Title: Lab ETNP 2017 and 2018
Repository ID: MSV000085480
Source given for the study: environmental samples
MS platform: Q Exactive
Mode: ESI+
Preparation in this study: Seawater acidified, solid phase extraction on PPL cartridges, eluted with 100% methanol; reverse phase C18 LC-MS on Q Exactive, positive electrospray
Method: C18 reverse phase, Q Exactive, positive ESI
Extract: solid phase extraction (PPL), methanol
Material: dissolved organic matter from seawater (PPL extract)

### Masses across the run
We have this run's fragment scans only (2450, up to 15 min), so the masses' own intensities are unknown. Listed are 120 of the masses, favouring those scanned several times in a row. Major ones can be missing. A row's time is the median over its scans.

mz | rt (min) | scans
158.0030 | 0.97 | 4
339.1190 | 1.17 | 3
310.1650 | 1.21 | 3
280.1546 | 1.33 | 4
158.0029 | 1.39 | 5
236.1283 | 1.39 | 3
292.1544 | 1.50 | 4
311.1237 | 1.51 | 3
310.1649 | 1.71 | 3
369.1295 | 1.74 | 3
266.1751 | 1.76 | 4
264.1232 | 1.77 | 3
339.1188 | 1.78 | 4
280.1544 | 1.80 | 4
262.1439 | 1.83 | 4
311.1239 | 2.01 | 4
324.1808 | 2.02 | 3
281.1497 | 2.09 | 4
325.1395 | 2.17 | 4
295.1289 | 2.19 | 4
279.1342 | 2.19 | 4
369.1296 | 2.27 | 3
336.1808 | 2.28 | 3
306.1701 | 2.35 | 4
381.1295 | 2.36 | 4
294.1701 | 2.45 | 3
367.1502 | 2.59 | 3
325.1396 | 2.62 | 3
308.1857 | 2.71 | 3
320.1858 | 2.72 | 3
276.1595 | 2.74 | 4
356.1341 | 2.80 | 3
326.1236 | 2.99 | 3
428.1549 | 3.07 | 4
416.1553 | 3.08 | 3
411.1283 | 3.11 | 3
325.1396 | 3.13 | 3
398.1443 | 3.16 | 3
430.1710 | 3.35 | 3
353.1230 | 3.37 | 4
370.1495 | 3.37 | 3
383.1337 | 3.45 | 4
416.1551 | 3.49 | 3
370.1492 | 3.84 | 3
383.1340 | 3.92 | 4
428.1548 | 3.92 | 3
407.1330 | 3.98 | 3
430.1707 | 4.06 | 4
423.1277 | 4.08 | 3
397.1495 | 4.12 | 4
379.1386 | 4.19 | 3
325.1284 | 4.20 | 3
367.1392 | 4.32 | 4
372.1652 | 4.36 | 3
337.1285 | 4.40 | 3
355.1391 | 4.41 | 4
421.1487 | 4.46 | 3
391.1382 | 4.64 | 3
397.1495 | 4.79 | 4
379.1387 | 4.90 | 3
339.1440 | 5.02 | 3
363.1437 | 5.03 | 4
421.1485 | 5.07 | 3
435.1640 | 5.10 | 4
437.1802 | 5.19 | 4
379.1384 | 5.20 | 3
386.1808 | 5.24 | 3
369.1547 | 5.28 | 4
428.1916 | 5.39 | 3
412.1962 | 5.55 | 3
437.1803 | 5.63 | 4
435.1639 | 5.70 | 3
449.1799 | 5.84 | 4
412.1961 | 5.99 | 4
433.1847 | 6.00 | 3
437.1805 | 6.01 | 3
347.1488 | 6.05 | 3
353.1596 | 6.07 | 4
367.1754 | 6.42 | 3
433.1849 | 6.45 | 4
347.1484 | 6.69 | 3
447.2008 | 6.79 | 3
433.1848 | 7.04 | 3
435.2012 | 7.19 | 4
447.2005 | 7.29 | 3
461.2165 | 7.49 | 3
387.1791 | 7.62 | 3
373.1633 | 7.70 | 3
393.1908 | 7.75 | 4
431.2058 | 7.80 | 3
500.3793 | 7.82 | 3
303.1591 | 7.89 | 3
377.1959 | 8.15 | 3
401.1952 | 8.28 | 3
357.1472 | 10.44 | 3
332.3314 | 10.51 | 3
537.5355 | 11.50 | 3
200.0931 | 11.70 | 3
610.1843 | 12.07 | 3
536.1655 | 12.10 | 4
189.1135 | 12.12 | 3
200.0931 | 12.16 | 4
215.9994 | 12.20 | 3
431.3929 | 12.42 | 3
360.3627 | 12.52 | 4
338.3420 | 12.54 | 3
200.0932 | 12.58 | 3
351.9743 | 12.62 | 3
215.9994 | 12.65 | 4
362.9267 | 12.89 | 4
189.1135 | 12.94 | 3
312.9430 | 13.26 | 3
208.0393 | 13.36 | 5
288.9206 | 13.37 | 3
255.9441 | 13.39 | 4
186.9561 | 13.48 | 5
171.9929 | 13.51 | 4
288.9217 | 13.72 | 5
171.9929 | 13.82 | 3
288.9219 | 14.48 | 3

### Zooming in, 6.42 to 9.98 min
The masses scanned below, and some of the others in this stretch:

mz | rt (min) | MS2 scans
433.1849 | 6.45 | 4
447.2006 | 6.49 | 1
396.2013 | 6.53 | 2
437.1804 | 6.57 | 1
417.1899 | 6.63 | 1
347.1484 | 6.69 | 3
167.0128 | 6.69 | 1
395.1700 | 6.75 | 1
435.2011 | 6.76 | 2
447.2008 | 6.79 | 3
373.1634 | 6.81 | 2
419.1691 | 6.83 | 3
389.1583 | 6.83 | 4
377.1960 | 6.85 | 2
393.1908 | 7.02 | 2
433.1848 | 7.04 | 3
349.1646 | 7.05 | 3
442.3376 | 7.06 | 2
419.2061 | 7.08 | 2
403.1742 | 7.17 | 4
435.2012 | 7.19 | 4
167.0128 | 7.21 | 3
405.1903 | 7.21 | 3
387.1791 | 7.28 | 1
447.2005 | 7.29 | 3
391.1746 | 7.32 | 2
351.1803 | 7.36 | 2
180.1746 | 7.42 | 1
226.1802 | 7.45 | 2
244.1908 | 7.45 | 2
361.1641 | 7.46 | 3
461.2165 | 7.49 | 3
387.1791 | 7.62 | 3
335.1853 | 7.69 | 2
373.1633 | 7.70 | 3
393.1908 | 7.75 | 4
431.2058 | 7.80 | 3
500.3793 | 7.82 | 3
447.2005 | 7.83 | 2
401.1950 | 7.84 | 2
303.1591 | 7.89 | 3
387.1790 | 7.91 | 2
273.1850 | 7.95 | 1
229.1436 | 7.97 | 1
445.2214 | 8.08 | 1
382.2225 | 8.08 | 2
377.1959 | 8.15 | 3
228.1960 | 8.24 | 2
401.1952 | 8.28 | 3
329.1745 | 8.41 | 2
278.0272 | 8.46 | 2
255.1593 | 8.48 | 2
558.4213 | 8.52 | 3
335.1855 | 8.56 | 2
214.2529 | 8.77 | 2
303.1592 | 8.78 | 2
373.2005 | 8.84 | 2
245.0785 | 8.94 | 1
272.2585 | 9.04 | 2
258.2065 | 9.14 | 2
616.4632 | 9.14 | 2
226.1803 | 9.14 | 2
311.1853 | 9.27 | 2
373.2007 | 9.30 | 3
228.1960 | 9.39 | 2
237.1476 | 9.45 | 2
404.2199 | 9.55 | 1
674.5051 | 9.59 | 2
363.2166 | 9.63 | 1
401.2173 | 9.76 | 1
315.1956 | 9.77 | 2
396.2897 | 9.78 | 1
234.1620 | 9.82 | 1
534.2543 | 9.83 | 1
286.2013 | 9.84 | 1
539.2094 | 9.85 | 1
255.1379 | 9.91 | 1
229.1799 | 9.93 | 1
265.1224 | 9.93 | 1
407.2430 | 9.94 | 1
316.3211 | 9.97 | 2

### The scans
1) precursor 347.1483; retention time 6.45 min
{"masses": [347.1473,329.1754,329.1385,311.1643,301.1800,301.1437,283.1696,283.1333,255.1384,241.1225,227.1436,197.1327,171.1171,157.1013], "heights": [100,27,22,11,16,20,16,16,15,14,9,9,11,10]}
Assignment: Likely formula C19H22O6 ([M+H]+, ion C19H23O6+). (p = 0.93).
Peak formulas, by exact mass: 347.1473 C19H23O6+ precursor | 329.1385 C19H21O5+ (H2O lost) | 301.1437 C18H21O4+ (CH2O2 lost) | 283.1333 C18H19O3+ (CH2O2 + H2O lost) | 255.1384 C17H19O2+ (C2H4O4 lost) | 241.1225 C16H17O2+ | 227.1436 C16H19O+ | 197.1327 C15H17+ | 171.1171 C13H15+ | 157.1013 C12H13+

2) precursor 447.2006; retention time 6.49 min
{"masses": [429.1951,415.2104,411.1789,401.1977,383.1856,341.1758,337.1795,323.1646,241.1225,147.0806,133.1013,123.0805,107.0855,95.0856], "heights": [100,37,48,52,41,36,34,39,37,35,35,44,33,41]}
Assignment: Tentative composition C24H31O8+. (p = 0.81).
Peak formulas, by exact mass: 401.1977 C23H29O6+ (CH2O2 lost) | 383.1856 C23H27O5+ (CH2O2 + H2O lost) | 341.1758 C21H25O4+ | 337.1795 C22H25O3+ | 323.1646 C21H23O3+ | 241.1225 C16H17O2+ | 147.0806 C10H11O+ | 133.1013 C10H13+ | 123.0805 C8H11O+ | 107.0855 C8H11+ | 95.0856 C7H11+

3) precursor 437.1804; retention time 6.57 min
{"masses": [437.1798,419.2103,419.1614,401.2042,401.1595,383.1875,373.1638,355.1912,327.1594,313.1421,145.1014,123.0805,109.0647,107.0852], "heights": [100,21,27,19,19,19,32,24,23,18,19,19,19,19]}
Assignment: Tentative composition C22H29O9+. (p = 0.82).
Possible structures for C22H28O9 [M+H]+ (probability): holocanthone, CC(=O)OC1C(=O)OC2CC3C(C)=CC(=O)C(O)C3(C)C3C4(O)OCC23C1C(C)C4O, p=15% | something else, p=85%
Peak formulas, by exact mass: 437.1798 C22H29O9+ precursor | 401.1595 C22H25O7+ (2 H2O lost) | 373.1638 C21H25O6+ (CH2O2 + H2O lost) | 327.1594 C20H23O4+ | 145.1014 C11H13+ | 123.0805 C8H11O+ | 109.0647 C7H9O+ | 107.0852 C8H11+

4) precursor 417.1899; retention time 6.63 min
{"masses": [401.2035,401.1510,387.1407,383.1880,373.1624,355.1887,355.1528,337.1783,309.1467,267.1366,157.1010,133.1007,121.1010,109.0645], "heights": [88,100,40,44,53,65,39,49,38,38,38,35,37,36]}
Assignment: Ion formula C23H29O7+; adduct and structure open. This scan alone may not settle the call.

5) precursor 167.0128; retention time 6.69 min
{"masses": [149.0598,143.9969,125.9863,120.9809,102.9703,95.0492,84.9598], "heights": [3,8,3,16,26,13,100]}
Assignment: Reads as inorganic or metal-containing ion. (p = 0.80)

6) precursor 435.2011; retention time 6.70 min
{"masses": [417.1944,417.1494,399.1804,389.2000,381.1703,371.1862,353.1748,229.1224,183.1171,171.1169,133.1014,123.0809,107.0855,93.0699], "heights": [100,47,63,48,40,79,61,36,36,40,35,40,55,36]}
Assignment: Likely formula C23H30O8 ([M+H]+, ion C23H31O8+). (p = 0.81).
Peak formulas, by exact mass: 399.1804 C23H27O6+ (2 H2O lost) | 381.1703 C23H25O5+ (3 H2O lost) | 371.1862 C22H27O5+ (CH2O2 + H2O lost) | 353.1748 C22H25O4+ | 229.1224 C15H17O2+ | 183.1171 C14H15+ | 171.1169 C13H15+ | 133.1014 C10H13+ | 123.0809 C8H11O+ | 107.0855 C8H11+ | 93.0699 C7H9+

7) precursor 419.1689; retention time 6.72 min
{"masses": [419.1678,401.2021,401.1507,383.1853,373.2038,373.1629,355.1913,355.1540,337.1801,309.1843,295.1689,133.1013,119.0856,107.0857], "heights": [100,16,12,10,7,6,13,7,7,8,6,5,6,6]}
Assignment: Neutral losses: CH2O2 to 373.1629, CH2O2 + H2O to 355.1540. Fragments with one fitting formula: 133.1013 C10H13+, 119.0856 C9H11+, 107.0857 C8H11+. No formula scored well. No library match.

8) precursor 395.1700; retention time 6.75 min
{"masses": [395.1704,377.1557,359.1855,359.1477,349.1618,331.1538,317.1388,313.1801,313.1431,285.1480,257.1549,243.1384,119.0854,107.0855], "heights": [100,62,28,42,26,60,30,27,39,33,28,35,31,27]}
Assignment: Likely formula C20H26O8 ([M+H]+, ion C20H27O8+). (p = 0.91).
Peak formulas, by exact mass: 395.1704 C20H27O8+ precursor | 331.1538 C19H23O5+ (CH2O2 + H2O lost) | 317.1388 C18H21O5+ (C2H6O3 lost) | 313.1431 C19H21O4+ | 285.1480 C18H21O3+ | 243.1384 C16H19O2+ | 119.0854 C9H11+ | 107.0855 C8H11+

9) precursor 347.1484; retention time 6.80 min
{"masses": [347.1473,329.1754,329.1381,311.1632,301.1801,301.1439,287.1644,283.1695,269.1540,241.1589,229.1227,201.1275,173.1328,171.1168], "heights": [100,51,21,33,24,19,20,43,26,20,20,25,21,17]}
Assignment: Likely formula C19H22O6 ([M+H]+, ion C19H23O6+). (p = 0.91).
Peak formulas, by exact mass: 347.1473 C19H23O6+ precursor | 329.1381 C19H21O5+ (H2O lost) | 301.1439 C18H21O4+ (CH2O2 lost) | 269.1540 C18H21O2+ (CH2O4 lost) | 241.1589 C17H21O+ | 229.1227 C15H17O2+ | 201.1275 C14H17O+ | 173.1328 C13H17+ | 171.1168 C13H15+

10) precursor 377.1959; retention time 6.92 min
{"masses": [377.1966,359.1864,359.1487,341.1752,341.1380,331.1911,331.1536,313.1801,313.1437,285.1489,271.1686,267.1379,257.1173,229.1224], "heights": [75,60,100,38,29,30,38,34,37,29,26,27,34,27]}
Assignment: Likely formula C21H28O6 ([M+H]+, ion C21H29O6+). (p = 0.89).
Peak formulas, by exact mass: 377.1966 C21H29O6+ precursor | 359.1864 C21H27O5+ (H2O lost) | 341.1752 C21H25O4+ (2 H2O lost) | 331.1911 C20H27O4+ (CH2O2 lost) | 331.1536 C19H23O5+ (C2H6O lost) | 313.1801 C20H25O3+ (CH2O2 + H2O lost) | 313.1437 C19H21O4+ | 285.1489 C18H21O3+ (C3H8O3 lost) | 271.1686 C18H23O2+ | 267.1379 C18H19O2+ | 257.1173 C16H17O3+ | 229.1224 C15H17O2+

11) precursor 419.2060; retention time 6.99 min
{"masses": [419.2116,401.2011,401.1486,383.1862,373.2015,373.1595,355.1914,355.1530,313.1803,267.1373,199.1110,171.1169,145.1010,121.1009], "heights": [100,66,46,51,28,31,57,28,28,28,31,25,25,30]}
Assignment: Ion formula C23H31O7+; adduct and structure open. (p = 0.99).
Peak formulas, by exact mass: 419.2116 C23H31O7+ precursor | 383.1862 C23H27O5+ (2 H2O lost) | 373.2015 C22H29O5+ (CH2O2 lost) | 355.1914 C22H27O4+ (CH2O2 + H2O lost) | 313.1803 C20H25O3+ | 267.1373 C18H19O2+ | 199.1110 C14H15O+ | 171.1169 C13H15+ | 145.1010 C11H13+ | 121.1009 C9H13+

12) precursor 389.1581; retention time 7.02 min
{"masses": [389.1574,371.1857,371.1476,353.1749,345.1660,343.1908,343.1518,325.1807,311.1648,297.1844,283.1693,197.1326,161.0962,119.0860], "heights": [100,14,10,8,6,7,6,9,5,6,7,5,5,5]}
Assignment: Tentative composition C19H26NaO7+. (p = 0.74).
Peak formulas, by exact mass: 389.1574 C19H26NaO7+ precursor | 371.1476 C19H24NaO6+ (H2O lost) | 343.1518 C18H24NaO5+ (CH2O2 lost) | 197.1326 C15H17+ | 161.0962 C11H13O+ | 119.0860 C9H11+

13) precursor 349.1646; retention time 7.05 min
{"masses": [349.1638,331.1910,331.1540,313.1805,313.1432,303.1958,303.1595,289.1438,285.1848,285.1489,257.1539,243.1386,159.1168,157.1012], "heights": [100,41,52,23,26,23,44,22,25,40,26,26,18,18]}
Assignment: Likely formula C19H24O6 ([M+H]+, ion C19H25O6+). (p = 0.87).
Peak formulas, by exact mass: 349.1638 C19H25O6+ precursor | 331.1540 C19H23O5+ (H2O lost) | 313.1432 C19H21O4+ (2 H2O lost) | 303.1595 C18H23O4+ (CH2O2 lost) | 289.1438 C17H21O4+ (C2H4O2 lost) | 285.1489 C18H21O3+ (CH2O2 + H2O lost) | 257.1539 C17H21O2+ (C2H4O4 lost) | 243.1386 C16H19O2+ | 159.1168 C12H15+ | 157.1012 C12H13+

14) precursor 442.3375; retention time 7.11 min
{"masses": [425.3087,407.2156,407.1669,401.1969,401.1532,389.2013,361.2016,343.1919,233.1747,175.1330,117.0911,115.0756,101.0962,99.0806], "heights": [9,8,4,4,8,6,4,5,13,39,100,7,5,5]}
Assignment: Likely PPG (7), CC(O)COC(C)COC(C)COC(C)COC(C)COC(C)COC(C)CO (C21H44O8, [M+NH4]+). (p = 0.72). Class: Organooxygen compounds.
Possible structures for C21H44O8 [M+NH4]+ (probability): PPG (7), CC(O)COC(C)COC(C)COC(C)COC(C)COC(C)COC(C)CO, p=72% | CC(O)COCC(C)OCC(C)OCC(C)OCC(C)OCC(C)OCC(C)O, p=4% | something else, p=24%
Peak formulas, by exact mass: 233.1747 C12H25O4+ | 175.1330 C9H19O3+ | 117.0911 C6H13O2+ | 115.0756 C6H11O2+ | 101.0962 C6H13O+ | 99.0806 C6H11O+

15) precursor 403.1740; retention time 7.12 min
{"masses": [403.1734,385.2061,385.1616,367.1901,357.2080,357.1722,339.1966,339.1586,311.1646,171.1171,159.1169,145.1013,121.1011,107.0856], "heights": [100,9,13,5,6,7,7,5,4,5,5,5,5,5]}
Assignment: Tentative composition C22H27O7+. This scan alone may not settle the call. (p = 0.85).
Peak formulas, by exact mass: 403.1734 C22H27O7+ precursor | 339.1586 C21H23O4+ (CH2O2 + H2O lost) | 311.1646 C20H23O3+ (C2H4O4 lost) | 171.1171 C13H15+ | 159.1169 C12H15+ | 145.1013 C11H13+ | 121.1011 C9H13+ | 107.0856 C8H11+

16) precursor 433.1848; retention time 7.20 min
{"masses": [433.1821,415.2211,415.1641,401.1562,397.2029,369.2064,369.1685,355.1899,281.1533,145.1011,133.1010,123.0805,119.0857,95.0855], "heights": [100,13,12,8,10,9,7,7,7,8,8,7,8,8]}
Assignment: Reads as metal adduct ion. (p = 0.56)

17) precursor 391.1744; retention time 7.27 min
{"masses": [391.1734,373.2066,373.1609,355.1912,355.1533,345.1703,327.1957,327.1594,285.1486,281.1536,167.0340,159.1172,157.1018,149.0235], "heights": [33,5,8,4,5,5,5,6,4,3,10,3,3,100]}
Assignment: Likely formula C21H26O7 ([M+H]+, ion C21H27O7+). (p = 0.82).
Peak formulas, by exact mass: 391.1734 C21H27O7+ precursor | 355.1533 C21H23O5+ (2 H2O lost) | 345.1703 C20H25O5+ (CH2O2 lost) | 327.1594 C20H23O4+ (CH2O2 + H2O lost) | 167.0340 C8H7O4+ | 149.0235 C8H5O3+

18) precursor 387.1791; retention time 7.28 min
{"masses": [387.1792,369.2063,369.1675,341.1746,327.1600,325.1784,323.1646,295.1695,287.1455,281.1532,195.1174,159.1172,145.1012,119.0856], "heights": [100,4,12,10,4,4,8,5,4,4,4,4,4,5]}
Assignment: Tentative composition C22H27O6+. This scan alone may not settle the call. (p = 0.85).
Peak formulas, by exact mass: 387.1792 C22H27O6+ precursor | 341.1746 C21H25O4+ (CH2O2 lost) | 327.1600 C20H23O4+ (C2H4O2 lost) | 323.1646 C21H23O3+ (CH2O2 + H2O lost) | 295.1695 C20H23O2+ (C2H4O4 lost) | 281.1532 C19H21O2+ | 195.1174 C15H15+ | 159.1172 C12H15+ | 145.1012 C11H13+ | 119.0856 C9H11+

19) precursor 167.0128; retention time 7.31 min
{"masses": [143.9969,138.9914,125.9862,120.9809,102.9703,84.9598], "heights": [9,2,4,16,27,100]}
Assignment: Reads as inorganic or metal-containing ion. (p = 0.80)

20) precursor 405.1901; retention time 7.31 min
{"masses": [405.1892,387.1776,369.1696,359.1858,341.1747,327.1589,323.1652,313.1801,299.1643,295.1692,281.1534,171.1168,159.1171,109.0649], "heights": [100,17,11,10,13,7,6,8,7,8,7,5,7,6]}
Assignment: Likely formula C22H28O7 ([M+H]+, ion C22H29O7+). (p = 0.87).
Peak formulas, by exact mass: 405.1892 C22H29O7+ precursor | 369.1696 C22H25O5+ (2 H2O lost) | 359.1858 C21H27O5+ (CH2O2 lost) | 341.1747 C21H25O4+ (CH2O2 + H2O lost) | 327.1589 C20H23O4+ (C2H6O3 lost) | 323.1652 C21H23O3+ | 313.1801 C20H25O3+ (C2H4O4 lost) | 299.1643 C19H23O3+ | 295.1692 C20H23O2+ | 281.1534 C19H21O2+ | 171.1168 C13H15+ | 159.1171 C12H15+ | 109.0649 C7H9O+

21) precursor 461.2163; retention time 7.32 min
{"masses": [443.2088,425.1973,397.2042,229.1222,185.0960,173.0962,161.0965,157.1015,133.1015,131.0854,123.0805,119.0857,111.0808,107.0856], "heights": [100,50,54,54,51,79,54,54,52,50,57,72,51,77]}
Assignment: Tentative composition C25H33O8+. (p = 0.79).
Peak formulas, by exact mass: 425.1973 C25H29O6+ (2 H2O lost) | 229.1222 C15H17O2+ | 185.0960 C13H13O+ | 173.0962 C12H13O+ | 161.0965 C11H13O+ | 157.1015 C12H13+ | 133.1015 C10H13+ | 131.0854 C10H11+ | 123.0805 C8H11O+ | 119.0857 C9H11+ | 111.0808 C7H11O+ | 107.0856 C8H11+

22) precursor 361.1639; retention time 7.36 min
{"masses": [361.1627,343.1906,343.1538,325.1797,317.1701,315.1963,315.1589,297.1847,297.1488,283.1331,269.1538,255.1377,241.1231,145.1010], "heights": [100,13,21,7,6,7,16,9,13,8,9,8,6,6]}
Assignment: Neutral losses: H2O to 343.1538, CH2O2 to 315.1589, CH2O2 + H2O to 297.1488. Fragments with one fitting formula: 145.1010 C11H13+. No formula scored well. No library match.

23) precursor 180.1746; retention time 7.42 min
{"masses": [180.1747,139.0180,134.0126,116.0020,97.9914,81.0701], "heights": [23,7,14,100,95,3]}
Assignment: Ion formula C12H22N+; adduct and structure open. This scan alone may not settle the call. Some main peaks are unassigned, so the spectrum may be mixed.

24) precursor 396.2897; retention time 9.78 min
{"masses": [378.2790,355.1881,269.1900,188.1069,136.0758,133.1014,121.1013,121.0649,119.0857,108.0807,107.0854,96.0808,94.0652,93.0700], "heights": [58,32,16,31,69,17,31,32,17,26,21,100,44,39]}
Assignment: Ion formula C26H38NO2+; adduct and structure open. (p = 0.99).
Peak formulas, by exact mass: 378.2790 C26H36NO+ (H2O lost) | 269.1900 C19H25O+ | 188.1069 C12H14NO+ | 136.0758 C8H10NO+ | 133.1014 C10H13+ | 121.1013 C9H13+ | 121.0649 C8H9O+ | 119.0857 C9H11+ | 108.0807 C7H10N+ | 107.0854 C8H11+ | 96.0808 C6H10N+ | 94.0652 C6H8N+ | 93.0700 C7H9+

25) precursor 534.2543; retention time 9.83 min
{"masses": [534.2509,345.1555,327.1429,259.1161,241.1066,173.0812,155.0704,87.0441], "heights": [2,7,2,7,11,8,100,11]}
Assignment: Tentatively CC1CC(=O)OC(C)CC(=O)OC(C)CC(=O)OC(C)CC(=O)OC(C)CC(=O)OC(C)CC(=O)O1 (C24H36O12, [M+NH4]+). (p = 0.61).
Possible structures for C24H36O12 [M+NH4]+ (probability): CC1CC(=O)OC(C)CC(=O)OC(C)CC(=O)OC(C)CC(=O)OC(C)CC(=O)OC(C)CC(=O)O1, p=61% | CCC1OC(=O)C(CC)OC(=O)C(CC)OC(=O)C(CC)OC(=O)C(CC)OC(=O)C(CC)OC1=O, p=9% | something else, p=30%
Peak formulas, by exact mass: 534.2509 C24H40NO12+ precursor | 345.1555 C16H25O8+ | 241.1066 C12H17O5+ | 173.0812 C8H13O4+ | 155.0704 C8H11O3+ | 87.0441 C4H7O2+

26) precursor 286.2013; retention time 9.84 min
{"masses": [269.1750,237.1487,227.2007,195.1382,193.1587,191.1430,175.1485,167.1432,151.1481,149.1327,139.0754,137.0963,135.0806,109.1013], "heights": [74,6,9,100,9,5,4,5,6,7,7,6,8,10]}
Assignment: Ion formula C15H28NO4+; adduct and structure open. (p = 1.00).
Peak formulas, by exact mass: 269.1750 C15H25O4+ (NH3 lost) | 237.1487 C14H21O3+ | 227.2007 C14H27O2+ (CHNO2 lost) | 195.1382 C12H19O2+ (C3H9NO2 lost) | 193.1587 C13H21O+ (C2H7NO3 lost) | 191.1430 C13H19O+ | 175.1485 C13H19+ | 167.1432 C11H19O+ | 151.1481 C11H19+ | 149.1327 C11H17+ | 139.0754 C8H11O2+ | 137.0963 C9H13O+ | 135.0806 C9H11O+ | 109.1013 C8H13+

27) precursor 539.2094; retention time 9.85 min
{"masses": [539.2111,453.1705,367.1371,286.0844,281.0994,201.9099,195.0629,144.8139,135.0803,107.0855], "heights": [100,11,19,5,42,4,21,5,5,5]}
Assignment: Comes out with scan 25, and together they fit one molecule, C24H36O12, as [M+NH4]+ there and [M+Na]+ here. The ion is then C24H36NaO12+.
Peak formulas, by exact mass: 539.2111 C24H36NaO12+ precursor | 367.1371 C16H24NaO8+ | 286.0844 C16H14O5+• | 281.0994 C12H18NaO6+ | 195.0629 C8H12NaO4+ | 135.0803 C9H11O+ | 107.0855 C8H11+

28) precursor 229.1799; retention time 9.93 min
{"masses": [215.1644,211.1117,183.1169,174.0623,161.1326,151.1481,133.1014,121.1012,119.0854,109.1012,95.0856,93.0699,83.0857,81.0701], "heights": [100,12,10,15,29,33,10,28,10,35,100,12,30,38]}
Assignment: Likely formula C13H24O3 ([M+H]+, ion C13H25O3+). (p = 0.97).
Peak formulas, by exact mass: 215.1644 C12H23O3+ (CH2 lost) | 161.1326 C12H17+ | 151.1481 C11H19+ (C2H6O3 lost) | 133.1014 C10H13+ | 121.1012 C9H13+ | 119.0854 C9H11+ | 109.1012 C8H13+ | 95.0856 C7H11+ | 93.0699 C7H9+ | 83.0857 C6H11+ | 81.0701 C6H9+

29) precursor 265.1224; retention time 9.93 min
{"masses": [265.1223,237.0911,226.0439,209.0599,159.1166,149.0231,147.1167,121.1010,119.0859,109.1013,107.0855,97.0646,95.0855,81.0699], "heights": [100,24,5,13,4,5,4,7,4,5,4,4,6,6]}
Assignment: Ion formula C18H17O2+; adduct and structure open. (p = 0.99).
Peak formulas, by exact mass: 265.1223 C18H17O2+ precursor | 237.0911 C16H13O2+ (C2H4 lost) | 209.0599 C14H9O2+ (C4H8 lost) | 119.0859 C9H11+ | 107.0855 C8H11+ | 97.0646 C6H9O+ | 95.0855 C7H11+ | 81.0699 C6H9+

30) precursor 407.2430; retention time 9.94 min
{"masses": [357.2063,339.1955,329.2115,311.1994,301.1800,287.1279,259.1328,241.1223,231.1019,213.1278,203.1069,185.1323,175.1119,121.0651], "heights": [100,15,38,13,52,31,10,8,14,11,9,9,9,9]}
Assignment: Likely formula C23H34O6 ([M+H]+, ion C23H35O6+). (p = 0.90).
Peak formulas, by exact mass: 357.2063 C22H29O4+ | 339.1955 C22H27O3+ | 329.2115 C21H29O3+ (C2H6O3 lost) | 301.1800 C19H25O3+ | 259.1328 C16H19O3+ | 231.1019 C14H15O3+ | 213.1278 C15H17O+ | 203.1069 C13H15O2+ | 185.1323 C14H17+ | 175.1119 C12H15O+ | 121.0651 C8H9O+

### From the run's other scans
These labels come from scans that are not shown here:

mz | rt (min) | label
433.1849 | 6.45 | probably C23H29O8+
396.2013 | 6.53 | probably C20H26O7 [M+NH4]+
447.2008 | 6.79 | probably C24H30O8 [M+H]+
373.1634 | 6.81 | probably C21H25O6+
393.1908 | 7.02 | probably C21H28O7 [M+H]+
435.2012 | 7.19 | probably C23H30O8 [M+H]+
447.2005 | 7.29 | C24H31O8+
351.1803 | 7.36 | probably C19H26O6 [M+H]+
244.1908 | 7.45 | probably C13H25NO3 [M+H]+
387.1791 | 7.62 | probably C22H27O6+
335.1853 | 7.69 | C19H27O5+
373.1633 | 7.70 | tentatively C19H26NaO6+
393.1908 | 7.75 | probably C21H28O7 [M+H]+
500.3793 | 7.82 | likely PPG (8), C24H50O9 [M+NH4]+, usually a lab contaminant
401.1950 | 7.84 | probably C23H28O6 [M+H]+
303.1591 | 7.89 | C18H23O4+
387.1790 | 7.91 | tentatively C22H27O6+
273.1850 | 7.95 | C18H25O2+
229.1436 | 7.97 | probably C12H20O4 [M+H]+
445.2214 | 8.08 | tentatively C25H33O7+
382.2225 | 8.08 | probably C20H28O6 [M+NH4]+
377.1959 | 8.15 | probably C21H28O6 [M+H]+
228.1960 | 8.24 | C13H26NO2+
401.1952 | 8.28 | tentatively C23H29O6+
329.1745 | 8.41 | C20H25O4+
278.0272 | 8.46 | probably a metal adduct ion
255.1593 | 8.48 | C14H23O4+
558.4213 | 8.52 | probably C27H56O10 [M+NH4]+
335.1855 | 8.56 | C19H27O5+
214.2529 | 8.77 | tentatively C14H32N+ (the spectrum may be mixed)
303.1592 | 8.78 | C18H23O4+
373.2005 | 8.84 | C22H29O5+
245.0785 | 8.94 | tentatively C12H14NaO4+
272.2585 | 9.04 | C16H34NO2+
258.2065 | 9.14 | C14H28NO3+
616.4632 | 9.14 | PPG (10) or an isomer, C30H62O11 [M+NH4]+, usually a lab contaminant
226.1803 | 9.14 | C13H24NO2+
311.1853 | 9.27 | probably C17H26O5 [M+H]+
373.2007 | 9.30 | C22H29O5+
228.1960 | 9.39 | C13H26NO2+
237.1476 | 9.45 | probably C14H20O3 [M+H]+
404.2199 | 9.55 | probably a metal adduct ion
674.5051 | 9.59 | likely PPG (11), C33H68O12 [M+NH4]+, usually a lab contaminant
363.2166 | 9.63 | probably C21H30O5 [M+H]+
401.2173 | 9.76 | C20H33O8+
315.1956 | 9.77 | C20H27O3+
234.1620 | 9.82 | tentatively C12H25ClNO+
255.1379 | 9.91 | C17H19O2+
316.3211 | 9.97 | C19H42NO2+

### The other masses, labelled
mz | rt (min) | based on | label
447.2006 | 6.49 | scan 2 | tentatively C24H31O8+
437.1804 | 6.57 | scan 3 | tentatively C22H29O9+
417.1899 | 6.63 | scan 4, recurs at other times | probably C23H29O7+ (perhaps background, or a peak's tail)
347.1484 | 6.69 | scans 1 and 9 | probably C19H22O6 [M+H]+
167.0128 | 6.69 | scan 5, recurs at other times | probably an inorganic or metal-containing ion (perhaps background, or a peak's tail)
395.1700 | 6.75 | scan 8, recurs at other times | probably C20H26O8 [M+H]+ (perhaps background, or a peak's tail)
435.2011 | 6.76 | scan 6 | probably C23H30O8 [M+H]+
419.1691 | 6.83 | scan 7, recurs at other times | unknown (perhaps background, or a peak's tail)
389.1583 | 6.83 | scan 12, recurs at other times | tentatively C19H26NaO7+ (perhaps background, or a peak's tail)
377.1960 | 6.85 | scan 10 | probably C21H28O6 [M+H]+
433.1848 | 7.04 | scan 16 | probably a metal adduct ion
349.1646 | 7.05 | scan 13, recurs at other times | probably C19H24O6 [M+H]+ (perhaps background, or a peak's tail)
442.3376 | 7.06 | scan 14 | likely PPG (7), C21H44O8 [M+NH4]+, usually a lab contaminant
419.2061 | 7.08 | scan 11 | C23H31O7+
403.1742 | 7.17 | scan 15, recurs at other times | tentatively C22H27O7+ (perhaps background, or a peak's tail)
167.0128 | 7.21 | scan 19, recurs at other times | probably an inorganic or metal-containing ion (perhaps background, or a peak's tail)
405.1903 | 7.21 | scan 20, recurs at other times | probably C22H28O7 [M+H]+ (perhaps background, or a peak's tail)
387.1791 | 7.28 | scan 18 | tentatively C22H27O6+
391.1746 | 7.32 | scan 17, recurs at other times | probably C21H26O7 [M+H]+ (perhaps background, or a peak's tail)
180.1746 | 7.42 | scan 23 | probably C12H22N+ (the spectrum may be mixed)
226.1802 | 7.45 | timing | probably [M+H-H2O]+ of the molecule that gives 244.1908 (C13H25NO3)
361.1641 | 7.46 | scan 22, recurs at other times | unknown (perhaps background, or a peak's tail)
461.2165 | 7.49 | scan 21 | tentatively C25H33O8+
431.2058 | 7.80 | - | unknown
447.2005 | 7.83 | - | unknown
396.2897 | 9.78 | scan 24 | C26H38NO2+
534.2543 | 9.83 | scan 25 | tentatively CC1CC(=O)OC(C)CC(=O)OC(C)CC(=O)OC(C)CC(=O)OC(C)CC(=O)OC(C)CC(=O)O1, C24H36O12 [M+NH4]+, usually a lab contaminant
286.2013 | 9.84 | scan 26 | C15H28NO4+
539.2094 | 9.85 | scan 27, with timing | probably [M+Na]+ of the molecule that gives 534.2543 (C24H36O12), usually a lab contaminant
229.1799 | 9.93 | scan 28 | probably C13H24O3 [M+H]+
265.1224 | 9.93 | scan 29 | C18H17O2+
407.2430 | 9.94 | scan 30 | probably C23H34O6 [M+H]+

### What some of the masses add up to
- At 7.45 min, 2 masses probably come from one molecule, C13H25NO3: 244.1908 [M+H]+ and 226.1802 [M+H-H2O]+.
- At 9.83 min, 2 masses probably come from one molecule, tentatively CC1CC(=O)OC(C)CC(=O)OC(C)CC(=O)OC(C)CC(=O)OC(C)CC(=O)OC(C)CC(=O)O1 (C24H36O12), usually a lab contaminant: 534.2543 [M+NH4]+ and 539.2094 [M+Na]+.